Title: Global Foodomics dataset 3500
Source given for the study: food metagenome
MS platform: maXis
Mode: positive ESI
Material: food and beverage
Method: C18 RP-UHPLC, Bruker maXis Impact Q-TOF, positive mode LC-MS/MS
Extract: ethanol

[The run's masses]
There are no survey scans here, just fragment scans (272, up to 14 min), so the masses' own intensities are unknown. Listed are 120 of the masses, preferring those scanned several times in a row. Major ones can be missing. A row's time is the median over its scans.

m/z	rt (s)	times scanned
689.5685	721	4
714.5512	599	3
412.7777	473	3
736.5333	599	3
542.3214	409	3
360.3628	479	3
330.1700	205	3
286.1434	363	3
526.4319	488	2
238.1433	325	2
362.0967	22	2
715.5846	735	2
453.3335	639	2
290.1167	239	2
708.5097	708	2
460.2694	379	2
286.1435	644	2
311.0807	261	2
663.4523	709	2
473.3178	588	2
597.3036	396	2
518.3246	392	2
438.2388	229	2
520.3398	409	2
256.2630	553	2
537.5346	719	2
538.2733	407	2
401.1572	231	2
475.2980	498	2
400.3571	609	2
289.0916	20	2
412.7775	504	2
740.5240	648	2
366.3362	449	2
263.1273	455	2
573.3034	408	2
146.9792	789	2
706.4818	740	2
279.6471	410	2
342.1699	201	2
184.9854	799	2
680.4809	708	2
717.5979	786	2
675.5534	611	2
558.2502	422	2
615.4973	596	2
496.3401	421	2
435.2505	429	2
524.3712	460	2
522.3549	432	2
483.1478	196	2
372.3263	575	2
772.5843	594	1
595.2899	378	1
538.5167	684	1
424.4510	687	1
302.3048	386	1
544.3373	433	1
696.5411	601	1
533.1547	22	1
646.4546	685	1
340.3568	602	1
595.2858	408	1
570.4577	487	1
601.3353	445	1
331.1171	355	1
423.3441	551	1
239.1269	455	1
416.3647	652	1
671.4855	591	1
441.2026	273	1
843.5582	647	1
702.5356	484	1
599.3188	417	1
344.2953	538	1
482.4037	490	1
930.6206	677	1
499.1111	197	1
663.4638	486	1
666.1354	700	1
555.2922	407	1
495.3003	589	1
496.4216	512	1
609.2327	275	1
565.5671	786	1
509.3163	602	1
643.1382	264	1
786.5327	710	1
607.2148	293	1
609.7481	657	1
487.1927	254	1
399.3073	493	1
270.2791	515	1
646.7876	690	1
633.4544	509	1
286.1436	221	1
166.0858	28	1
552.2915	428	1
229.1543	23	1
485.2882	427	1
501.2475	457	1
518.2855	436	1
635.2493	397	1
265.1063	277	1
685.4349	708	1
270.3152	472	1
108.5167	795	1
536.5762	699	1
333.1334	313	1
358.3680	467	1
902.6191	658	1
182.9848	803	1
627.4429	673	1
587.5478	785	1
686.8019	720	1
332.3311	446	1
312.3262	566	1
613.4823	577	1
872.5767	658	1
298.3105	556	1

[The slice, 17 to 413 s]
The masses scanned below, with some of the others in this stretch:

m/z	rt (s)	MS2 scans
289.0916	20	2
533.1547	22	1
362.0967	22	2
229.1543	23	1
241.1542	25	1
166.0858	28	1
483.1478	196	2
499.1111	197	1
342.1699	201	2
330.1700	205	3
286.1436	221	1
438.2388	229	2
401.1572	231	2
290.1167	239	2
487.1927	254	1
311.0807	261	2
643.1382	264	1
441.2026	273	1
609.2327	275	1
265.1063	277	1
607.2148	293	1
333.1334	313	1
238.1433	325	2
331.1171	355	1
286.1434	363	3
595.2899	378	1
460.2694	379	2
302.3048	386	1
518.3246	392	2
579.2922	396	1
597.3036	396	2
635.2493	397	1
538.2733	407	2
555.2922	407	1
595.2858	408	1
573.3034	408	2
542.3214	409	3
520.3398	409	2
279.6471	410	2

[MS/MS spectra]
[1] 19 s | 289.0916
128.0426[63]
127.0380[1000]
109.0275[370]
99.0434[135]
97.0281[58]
Composition C12H17O8+; not identified further. Confidence 1.00.
Assigned peaks:
127.0380 C6H7O3+ (C6H10O5 lost)
109.0275 C6H5O2+ (C6H12O6 lost)
99.0434 C5H7O2+ (C7H10O6 lost)
97.0281 C5H5O2+ (C7H12O6 lost)

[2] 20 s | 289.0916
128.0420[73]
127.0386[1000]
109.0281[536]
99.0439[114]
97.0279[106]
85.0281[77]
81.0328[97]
Composition C12H17O8+; not identified further. Confidence 1.00.
Assigned peaks:
127.0386 C6H7O3+ (C6H10O5 lost)
109.0281 C6H5O2+ (C6H12O6 lost)
99.0439 C5H7O2+ (C7H10O6 lost)
97.0279 C5H5O2+ (C7H12O6 lost)
85.0281 C4H5O2+
81.0328 C5H5O+

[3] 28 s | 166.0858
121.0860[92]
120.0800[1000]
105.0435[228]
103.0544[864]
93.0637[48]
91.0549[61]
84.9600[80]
C9H11NO2, seen as [M+H]+; assigned to Phenylalanine, NC(Cc1ccccc1)C(=O)O. Confidence 0.92. Likely class: Carboxylic acids and derivatives.
Possible structures for C9H11NO2 [M+H]+ (probability):
Phenylalanine, NC(Cc1ccccc1)C(=O)O, p=92%
something else, p=8%
Assigned peaks:
120.0800 C8H10N+ phenylalanine immonium
103.0544 C8H7+ (CH5NO2 lost)

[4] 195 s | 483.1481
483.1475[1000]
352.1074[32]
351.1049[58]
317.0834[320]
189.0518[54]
Ion C20H28NaO12+, likely [M+Na]+ of C20H28O12; structure open. Confidence 0.98.
Possible structures for C20H28O12 [M+Na]+ (probability):
Apiopaeonoside, COc1ccc(C(C)=O)c(OC2OC(COC3OCC(O)(CO)C3O)C(O)C(O)C2O)c1, p=11%
Paeonolide, COc1ccc(C(C)=O)c(OC2OC(COC3OCC(O)C(O)C3O)C(O)C(O)C2O)c1, p=4%
something else, p=85%
Assigned peaks:
483.1475 C20H28NaO12+ (precursor)
189.0518 C9H10NaO3+

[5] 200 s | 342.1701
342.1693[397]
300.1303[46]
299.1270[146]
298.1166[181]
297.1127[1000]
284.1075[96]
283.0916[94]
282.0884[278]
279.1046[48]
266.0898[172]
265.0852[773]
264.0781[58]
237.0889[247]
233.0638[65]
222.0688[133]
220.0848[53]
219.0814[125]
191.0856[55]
Tentative composition C20H24NO4+. This scan alone may not settle the call.

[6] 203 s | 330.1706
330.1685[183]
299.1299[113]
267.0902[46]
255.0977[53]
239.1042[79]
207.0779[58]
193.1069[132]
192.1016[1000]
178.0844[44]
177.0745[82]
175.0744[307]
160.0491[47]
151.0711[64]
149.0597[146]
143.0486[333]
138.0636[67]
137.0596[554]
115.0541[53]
[M+H]+, C19H23NO4, COc1ccc(CC2c3cc(O)c(OC)cc3CCN2C)cc1O, Reticuline [level 2].
Assigned peaks:
330.1685 C19H24NO4+ (precursor)
239.1042 C16H15O2+ (C3H9NO2 lost)
192.1016 C11H14NO2+ (piece *C1c2cc(O)c(OC)cc2CCN1C)
178.0844 C10H12NO2+ (C9H12O2 lost)
175.0744 C11H11O2+ (C8H13NO2 lost)
149.0597 C9H9O2+ (C10H15NO2 lost)
143.0486 C10H7O+ (C9H17NO3 lost)
137.0596 C8H9O2+ (piece *Cc1ccc(OC)c(O)c1)
115.0541 C9H7+

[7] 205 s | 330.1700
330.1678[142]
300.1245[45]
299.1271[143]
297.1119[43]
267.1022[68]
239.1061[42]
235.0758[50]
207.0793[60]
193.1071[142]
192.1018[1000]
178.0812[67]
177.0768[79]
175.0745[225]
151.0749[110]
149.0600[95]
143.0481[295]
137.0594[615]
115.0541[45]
Neutral formula C19H23NO4 ([M+H]+); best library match Reticuline, SMILES COc1ccc(CC2c3cc(O)c(OC)cc3CCN2C)cc1O.
Assigned peaks:
330.1678 C19H24NO4+ (precursor)
299.1271 C18H19O4+ (CH5N lost)
239.1061 C16H15O2+ (C3H9NO2 lost)
192.1018 C11H14NO2+ (piece *C1c2cc(O)c(OC)cc2CCN1C)
175.0745 C11H11O2+ (C8H13NO2 lost)
151.0749 C9H11O2+ (C10H13NO2 lost)
143.0481 C10H7O+ (C9H17NO3 lost)
137.0594 C8H9O2+ (piece *Cc1ccc(OC)c(O)c1)
115.0541 C9H7+

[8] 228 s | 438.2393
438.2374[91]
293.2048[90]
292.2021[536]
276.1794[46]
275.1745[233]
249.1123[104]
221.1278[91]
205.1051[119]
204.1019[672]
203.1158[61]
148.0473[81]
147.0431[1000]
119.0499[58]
Level 2: Dicoumaroyl Spermidine | C25H31N3O4 | [M+H]+ | O=C(C=Cc1ccc(O)cc1)NCCCCNCCCNC(=O)C=Cc1ccc(O)cc1.
Assigned peaks:
438.2374 C25H32N3O4+ (precursor)
275.1745 C16H23N2O2+ (C9H9NO2 lost)
221.1278 C12H17N2O2+ (piece *NCCCNC(=O)C=Cc1ccc(O)cc1)
204.1019 C12H14NO2+ (piece *CCCNC(=O)C=Cc1ccc(O)cc1)
203.1158 C12H15N2O+
147.0431 C9H7O2+ coumaroyl acylium

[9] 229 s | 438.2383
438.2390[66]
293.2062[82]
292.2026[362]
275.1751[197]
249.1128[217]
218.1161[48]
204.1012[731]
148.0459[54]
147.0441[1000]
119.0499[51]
[M+H]+ of C25H31N3O4. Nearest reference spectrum Dicoumaroyl Spermidine, O=C(C=Cc1ccc(O)cc1)NCCCCNCCCNC(=O)C=Cc1ccc(O)cc1; the fit is partial, so an isomer is as likely. Compound class: Benzene and substituted derivatives.
Assigned peaks:
438.2390 C25H32N3O4+ (precursor)
292.2026 C18H28O3+•
275.1751 C16H23N2O2+ (C9H9NO2 lost)
204.1012 C12H14NO2+
147.0441 C9H7O2+

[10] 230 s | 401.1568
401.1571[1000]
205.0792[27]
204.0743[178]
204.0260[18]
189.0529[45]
Ion C20H26NaO7+, likely [M+Na]+ of C20H26O7; structure open. Confidence 0.96.
Possible structures for C20H26O7 [M+Na]+ (probability):
4,7,9,9'-Tetrahydroxy-3,3'-dimethoxy-8-O-4'-neolignan, COc1cc(C(O)C(CO)Oc2ccc(CCCO)cc2OC)ccc1O, p=48%
something else, p=52%
Assigned peaks:
401.1571 C20H26NaO7+ (precursor)
204.0743 C10H13NaO3+•
189.0529 C11H9O3+

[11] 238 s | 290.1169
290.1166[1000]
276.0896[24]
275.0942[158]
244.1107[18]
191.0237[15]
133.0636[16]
Tentative composition C19H16NO2+. Confidence 0.54.
Possible structures for C19H17NO3 [M+H-H2O]+ (probability):
Rutacridone, C=C(C)C1Cc2c(cc(O)c3c(=O)c4ccccc4n(C)c23)O1, p=26%
something else, p=74%
Assigned peaks:
290.1166 C19H16NO2+ (precursor)
275.0942 C18H13NO2+•
244.1107 C18H14N+ (CH2O2 lost)
133.0636 C9H9O+ (C10H7NO lost)

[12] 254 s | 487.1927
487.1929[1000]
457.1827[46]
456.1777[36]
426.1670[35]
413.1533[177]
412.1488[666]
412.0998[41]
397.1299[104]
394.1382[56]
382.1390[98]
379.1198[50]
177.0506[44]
Ion C24H32NaO9+, likely [M+Na]+ of C24H32O9; structure open.

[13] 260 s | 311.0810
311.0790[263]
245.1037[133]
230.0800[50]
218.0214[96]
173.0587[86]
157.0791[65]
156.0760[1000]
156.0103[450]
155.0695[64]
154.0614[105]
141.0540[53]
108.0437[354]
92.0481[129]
[M+H]+ of C12H14N4O4S, probably Sulfadimethoxine, COc1cc(NS(=O)(=O)c2ccc(N)cc2)nc(OC)n1. Confidence 0.79. Likely class: Benzene and substituted derivatives.
Possible structures for C12H14N4O4S [M+H]+ (probability):
Sulfadimethoxine, COc1cc(NS(=O)(=O)c2ccc(N)cc2)nc(OC)n1, p=79%
sulphamoprine, COc1cc(OC)nc(NS(=O)(=O)c2ccc(N)cc2)n1, p=9%
Sulfadoxine, COc1ncnc(NS(=O)(=O)c2ccc(N)cc2)c1OC, p=5%
something else, p=7%
Assigned peaks:
311.0790 C12H15N4O4S+ (precursor)
218.0214 C6H8N3O4S+ (piece *S(=O)(=O)Nc1cc(OC)nc(OC)n1)
156.0760 C6H10N3O2+ (piece *Nc1cc(OC)nc(OC)n1)
156.0103 C6H6NO2S+ (piece *S(=O)(=O)c1ccc(N)cc1)
155.0695 C8H11O3+ (C4H4N4OS lost)
154.0614 C8H10O3+•
141.0540 C7H9O3+ (C5H6N4OS lost)
108.0437 C6H6NO+
92.0481 C6H6N+ (piece *c1ccc(N)cc1)

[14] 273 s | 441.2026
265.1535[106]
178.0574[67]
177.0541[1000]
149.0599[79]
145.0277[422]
Tentative: Diferuloyl putrescine (C24H28N2O6, [M+H]+), COc1cc(C=CC(=O)NCCCCNC(=O)C=Cc2ccc(O)c(OC)c2)ccc1O, or a close isomer. Belongs to Benzenoids > Phenols.
Assigned peaks:
265.1535 C14H21N2O3+ (C10H8O3 lost)
177.0541 C10H9O3+
149.0599 C9H9O2+
145.0277 C9H5O2+

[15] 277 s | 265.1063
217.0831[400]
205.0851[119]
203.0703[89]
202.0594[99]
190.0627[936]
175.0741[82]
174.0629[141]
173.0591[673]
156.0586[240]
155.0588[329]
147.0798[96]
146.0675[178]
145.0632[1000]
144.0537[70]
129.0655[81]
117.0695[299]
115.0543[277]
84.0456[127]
Tentative composition C14H17O5+. Another ion of the same compound would help confirm this. Confidence 0.76.
Assigned peaks:
205.0851 C12H13O3+ (C2H4O2 lost)
203.0703 C12H11O3+ (C2H6O2 lost)
175.0741 C11H11O2+ (C3H6O3 lost)
173.0591 C11H9O2+ (C3H8O3 lost)
147.0798 C10H11O+ (C4H6O4 lost)
145.0632 C10H9O+ (C4H8O4 lost)
117.0695 C9H9+ (C5H8O5 lost)
115.0543 C9H7+ (C5H10O5 lost)

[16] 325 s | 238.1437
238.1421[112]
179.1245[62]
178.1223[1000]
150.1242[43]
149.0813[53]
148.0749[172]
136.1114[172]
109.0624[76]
Ion C13H20NO3+, likely [M+H]+ of C13H19NO3; structure open. Confidence 0.85.
Assigned peaks:
238.1421 C13H20NO3+ (precursor)
178.1223 C11H16NO+ (C2H4O2 lost)
148.0749 C9H10NO+ (C4H10O2 lost)
136.1114 C9H14N+ (C4H6O3 lost)

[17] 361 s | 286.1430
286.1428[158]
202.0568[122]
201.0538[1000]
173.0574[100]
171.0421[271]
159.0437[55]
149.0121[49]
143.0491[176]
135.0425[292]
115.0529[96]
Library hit: Piperine; C17H19NO3; [M+H]+; O=C(C=CC=Cc1ccc2c(c1)OCO2)N1CCCCC1.
Assigned peaks:
286.1428 C17H20NO3+ (precursor)
201.0538 C12H9O3+ (piece *C(=O)C=CC=Cc1ccc2c(c1)OCO2)
159.0437 C10H7O2+ (C7H13NO lost)
143.0491 C10H7O+ (C7H13NO2 lost)
135.0425 C8H7O2+ (C9H13NO lost)
115.0529 C9H7+ (C8H13NO3 lost)

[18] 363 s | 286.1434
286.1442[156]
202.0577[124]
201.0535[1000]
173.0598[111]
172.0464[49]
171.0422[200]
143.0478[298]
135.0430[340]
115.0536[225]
Level 2: Piperine | C17H19NO3 | [M+H]+ | O=C(C=CC=Cc1ccc2c(c1)OCO2)N1CCCCC1. (Alkaloids and derivatives).
Assigned peaks:
286.1442 C17H20NO3+ (precursor)
201.0535 C12H9O3+ (piece *C(=O)C=CC=Cc1ccc2c(c1)OCO2)
173.0598 C11H9O2+ (piece *C=CC=Cc1ccc2c(c1)OCO2)
171.0422 C11H7O2+ (C6H13NO lost)
143.0478 C10H7O+ (C7H13NO2 lost)
135.0430 C8H7O2+ (C9H13NO lost)
115.0536 C9H7+ (C8H13NO3 lost)

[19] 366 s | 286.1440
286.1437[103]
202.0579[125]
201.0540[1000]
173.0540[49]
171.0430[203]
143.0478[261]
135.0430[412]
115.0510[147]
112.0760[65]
[M+H]+ of Piperine (C17H19NO3); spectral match. O=C(C=CC=Cc1ccc2c(c1)OCO2)N1CCCCC1. (Alkaloids and derivatives).
Assigned peaks:
286.1437 C17H20NO3+ (precursor)
201.0540 C12H9O3+ (piece *C(=O)C=CC=Cc1ccc2c(c1)OCO2)
171.0430 C11H7O2+ (C6H13NO lost)
143.0478 C10H7O+ (C7H13NO2 lost)
135.0430 C8H7O2+ (C9H13NO lost)
112.0760 C6H10NO+ (piece *C(=O)N1CCCCC1)

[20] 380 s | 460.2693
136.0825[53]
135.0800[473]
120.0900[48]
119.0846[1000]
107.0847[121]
By mass alone: 135.0800 C9H11O+, 119.0846 C9H11+, 107.0847 C8H11+.

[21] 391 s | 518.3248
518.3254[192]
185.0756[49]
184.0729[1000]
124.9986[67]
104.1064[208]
lysophosphatidylcholine; LPC 18:3; C26H48NO7P; [M+H]+.
Assigned peaks:
518.3254 C26H49NO7P+ (precursor)
184.0729 C5H15NO4P+
124.9986 C2H6O4P+
104.1064 C5H14NO+

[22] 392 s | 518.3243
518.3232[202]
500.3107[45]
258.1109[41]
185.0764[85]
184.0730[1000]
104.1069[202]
LPC 18:3, C26H48NO7P, [M+H]+; lysophosphatidylcholine by its class-specific fragments. Double-bond position and branching are not determined.
Assigned peaks:
518.3232 C26H49NO7P+ (precursor)
500.3107 C26H47NO6P+ (H2O lost)
258.1109 C15H16NO3+
184.0730 C5H15NO4P+
104.1069 C5H14NO+

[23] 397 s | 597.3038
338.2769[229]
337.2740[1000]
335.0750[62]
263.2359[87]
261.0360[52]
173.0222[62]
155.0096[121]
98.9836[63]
A weak lead: LPI 18:2, C27H49O12P, [M+H]+. Confidence 0.67.
Assigned peaks:
337.2740 C21H37O3+
263.2359 C18H31O+
261.0360 C6H14O9P+
155.0096 C3H8O5P+
98.9836 H4O4P+

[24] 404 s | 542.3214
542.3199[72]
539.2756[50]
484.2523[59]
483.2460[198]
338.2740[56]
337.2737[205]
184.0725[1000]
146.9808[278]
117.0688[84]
Tentative composition C26H50NNaO7P+. Confidence 0.87. Likely class: Glycerophospholipids.
Assigned peaks:
542.3199 C26H50NNaO7P+ (precursor)
483.2460 C23H41NaO7P+ (C3H9N lost)
337.2737 C21H37O3+
146.9808 C2H5NaO4P+
117.0688 C9H9+

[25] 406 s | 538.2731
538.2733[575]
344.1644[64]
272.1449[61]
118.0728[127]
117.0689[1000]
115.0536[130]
By mass alone: 117.0689 C9H9+, 115.0536 C9H7+. Ranked ion formulas (unconfirmed): C30H40N3O4S+ 0.13.

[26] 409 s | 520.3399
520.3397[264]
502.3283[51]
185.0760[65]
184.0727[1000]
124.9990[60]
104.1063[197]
lysophosphatidylcholine; LPC 18:2; C26H50NO7P; [M+H]+.
Assigned peaks:
520.3397 C26H51NO7P+ (precursor)
502.3283 C26H49NO6P+ (H2O lost)
184.0727 C5H15NO4P+
124.9990 C2H6O4P+
104.1063 C5H14NO+

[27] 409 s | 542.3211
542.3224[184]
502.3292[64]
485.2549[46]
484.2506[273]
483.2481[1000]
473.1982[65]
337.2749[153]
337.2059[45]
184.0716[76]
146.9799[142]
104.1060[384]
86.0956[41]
Comes out with scan 26, and the two masses fit one molecule, C26H50NO7P, as [M+H]+ there and [M+Na]+ here. That would make the ion C26H50NNaO7P+.
Assigned peaks:
502.3292 C26H49NO6P+ (HNaO lost)
483.2481 C23H41NaO7P+ (C3H9N lost)
337.2749 C24H35N+•
104.1060 C5H14NO+
86.0956 C5H12N+

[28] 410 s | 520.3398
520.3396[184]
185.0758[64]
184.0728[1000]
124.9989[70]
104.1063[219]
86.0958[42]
lysophosphatidylcholine; LPC 18:2; C26H50NO7P; [M+H]+.
Assigned peaks:
520.3396 C26H51NO7P+ (precursor)
184.0728 C5H15NO4P+
124.9989 C2H6O4P+
104.1063 C5H14NO+
86.0958 C5H12N+

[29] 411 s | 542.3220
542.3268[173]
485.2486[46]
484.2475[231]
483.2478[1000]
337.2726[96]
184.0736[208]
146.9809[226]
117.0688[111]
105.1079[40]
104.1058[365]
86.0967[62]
Comes out with scan 26, and together they fit one molecule, C26H50NO7P, as [M+H]+ there and [M+Na]+ here. The ion is then C26H50NNaO7P+.
Assigned peaks:
483.2478 C23H41NaO7P+ (C3H9N lost)
337.2726 C21H37O3+
146.9809 C2H5NaO4P+
117.0688 C9H9+
104.1058 C5H14NO+
86.0967 C5H12N+

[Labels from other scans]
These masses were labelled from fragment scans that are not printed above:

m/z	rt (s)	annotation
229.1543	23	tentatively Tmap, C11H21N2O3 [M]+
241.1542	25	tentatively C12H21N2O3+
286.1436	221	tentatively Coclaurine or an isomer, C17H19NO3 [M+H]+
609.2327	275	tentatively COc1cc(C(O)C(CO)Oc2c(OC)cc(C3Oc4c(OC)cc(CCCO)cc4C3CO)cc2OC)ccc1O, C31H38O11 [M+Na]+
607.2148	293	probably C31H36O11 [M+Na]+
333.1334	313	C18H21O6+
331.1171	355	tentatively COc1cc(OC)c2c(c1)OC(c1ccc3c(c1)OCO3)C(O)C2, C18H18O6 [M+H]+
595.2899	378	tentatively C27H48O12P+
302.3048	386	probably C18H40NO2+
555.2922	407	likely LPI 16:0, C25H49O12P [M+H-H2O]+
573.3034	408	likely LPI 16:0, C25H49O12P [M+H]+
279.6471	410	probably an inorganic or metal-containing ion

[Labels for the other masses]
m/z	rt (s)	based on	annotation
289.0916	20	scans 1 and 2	C12H17O8+
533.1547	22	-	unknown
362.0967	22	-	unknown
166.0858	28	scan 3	Phenylalanine, C9H11NO2 [M+H]+
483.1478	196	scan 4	probably C20H28O12 [M+Na]+
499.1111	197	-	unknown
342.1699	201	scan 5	tentatively C20H24NO4+
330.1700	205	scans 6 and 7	putatively Reticuline, C19H23NO4 [M+H]+
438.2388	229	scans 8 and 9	putatively Dicoumaroyl Spermidine, C25H31N3O4 [M+H]+
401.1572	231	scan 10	probably C20H26O7 [M+Na]+
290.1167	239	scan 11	tentatively C19H16NO2+
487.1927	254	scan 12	probably C24H32O9 [M+Na]+
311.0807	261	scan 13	likely Sulfadimethoxine, C12H14N4O4S [M+H]+, often an added standard
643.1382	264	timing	probably [2M+Na]+ of the molecule that gives 311.0807 (likely Sulfadimethoxine), often an added standard
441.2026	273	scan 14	tentatively Diferuloyl putrescine or an isomer, C24H28N2O6 [M+H]+
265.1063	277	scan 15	tentatively C14H17O5+
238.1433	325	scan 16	probably C13H19NO3 [M+H]+
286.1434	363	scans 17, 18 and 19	putatively Piperine, C17H19NO3 [M+H]+
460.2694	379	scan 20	unknown
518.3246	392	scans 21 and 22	LPC 18:3, C26H48NO7P [M+H]+
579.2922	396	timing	probably [M+H-H2O]+ of the molecule that gives 597.3036 (tentatively LPI 18:2)
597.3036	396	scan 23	tentatively LPI 18:2, C27H49O12P [M+H]+
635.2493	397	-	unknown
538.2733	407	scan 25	unknown
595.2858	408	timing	probably [M+Na]+ of the molecule that gives 573.3034 (likely LPI 16:0)
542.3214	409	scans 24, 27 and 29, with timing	probably [M+Na]+ of the molecule that gives 520.3398 (LPC 18:2)
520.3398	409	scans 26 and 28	LPC 18:2, C26H50NO7P [M+H]+

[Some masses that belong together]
- At 261 s, 2 masses probably come from one molecule, likely Sulfadimethoxine (C12H14N4O4S), often an added standard: 311.0807 [M+H]+ and 643.1382 [2M+Na]+.
- At 396 s, 2 masses probably come from one molecule, tentatively LPI 18:2 (C27H49O12P): 597.3036 [M+H]+ and 579.2922 [M+H-H2O]+.
- At 408 s, 2 masses probably come from one molecule, likely LPI 16:0 (C25H49O12P): 573.3034 [M+H]+ and 595.2858 [M+Na]+.
- At 409 s, 2 masses probably come from one molecule, LPC 18:2 (C26H50NO7P): 520.3398 [M+H]+ and 542.3214 [M+Na]+.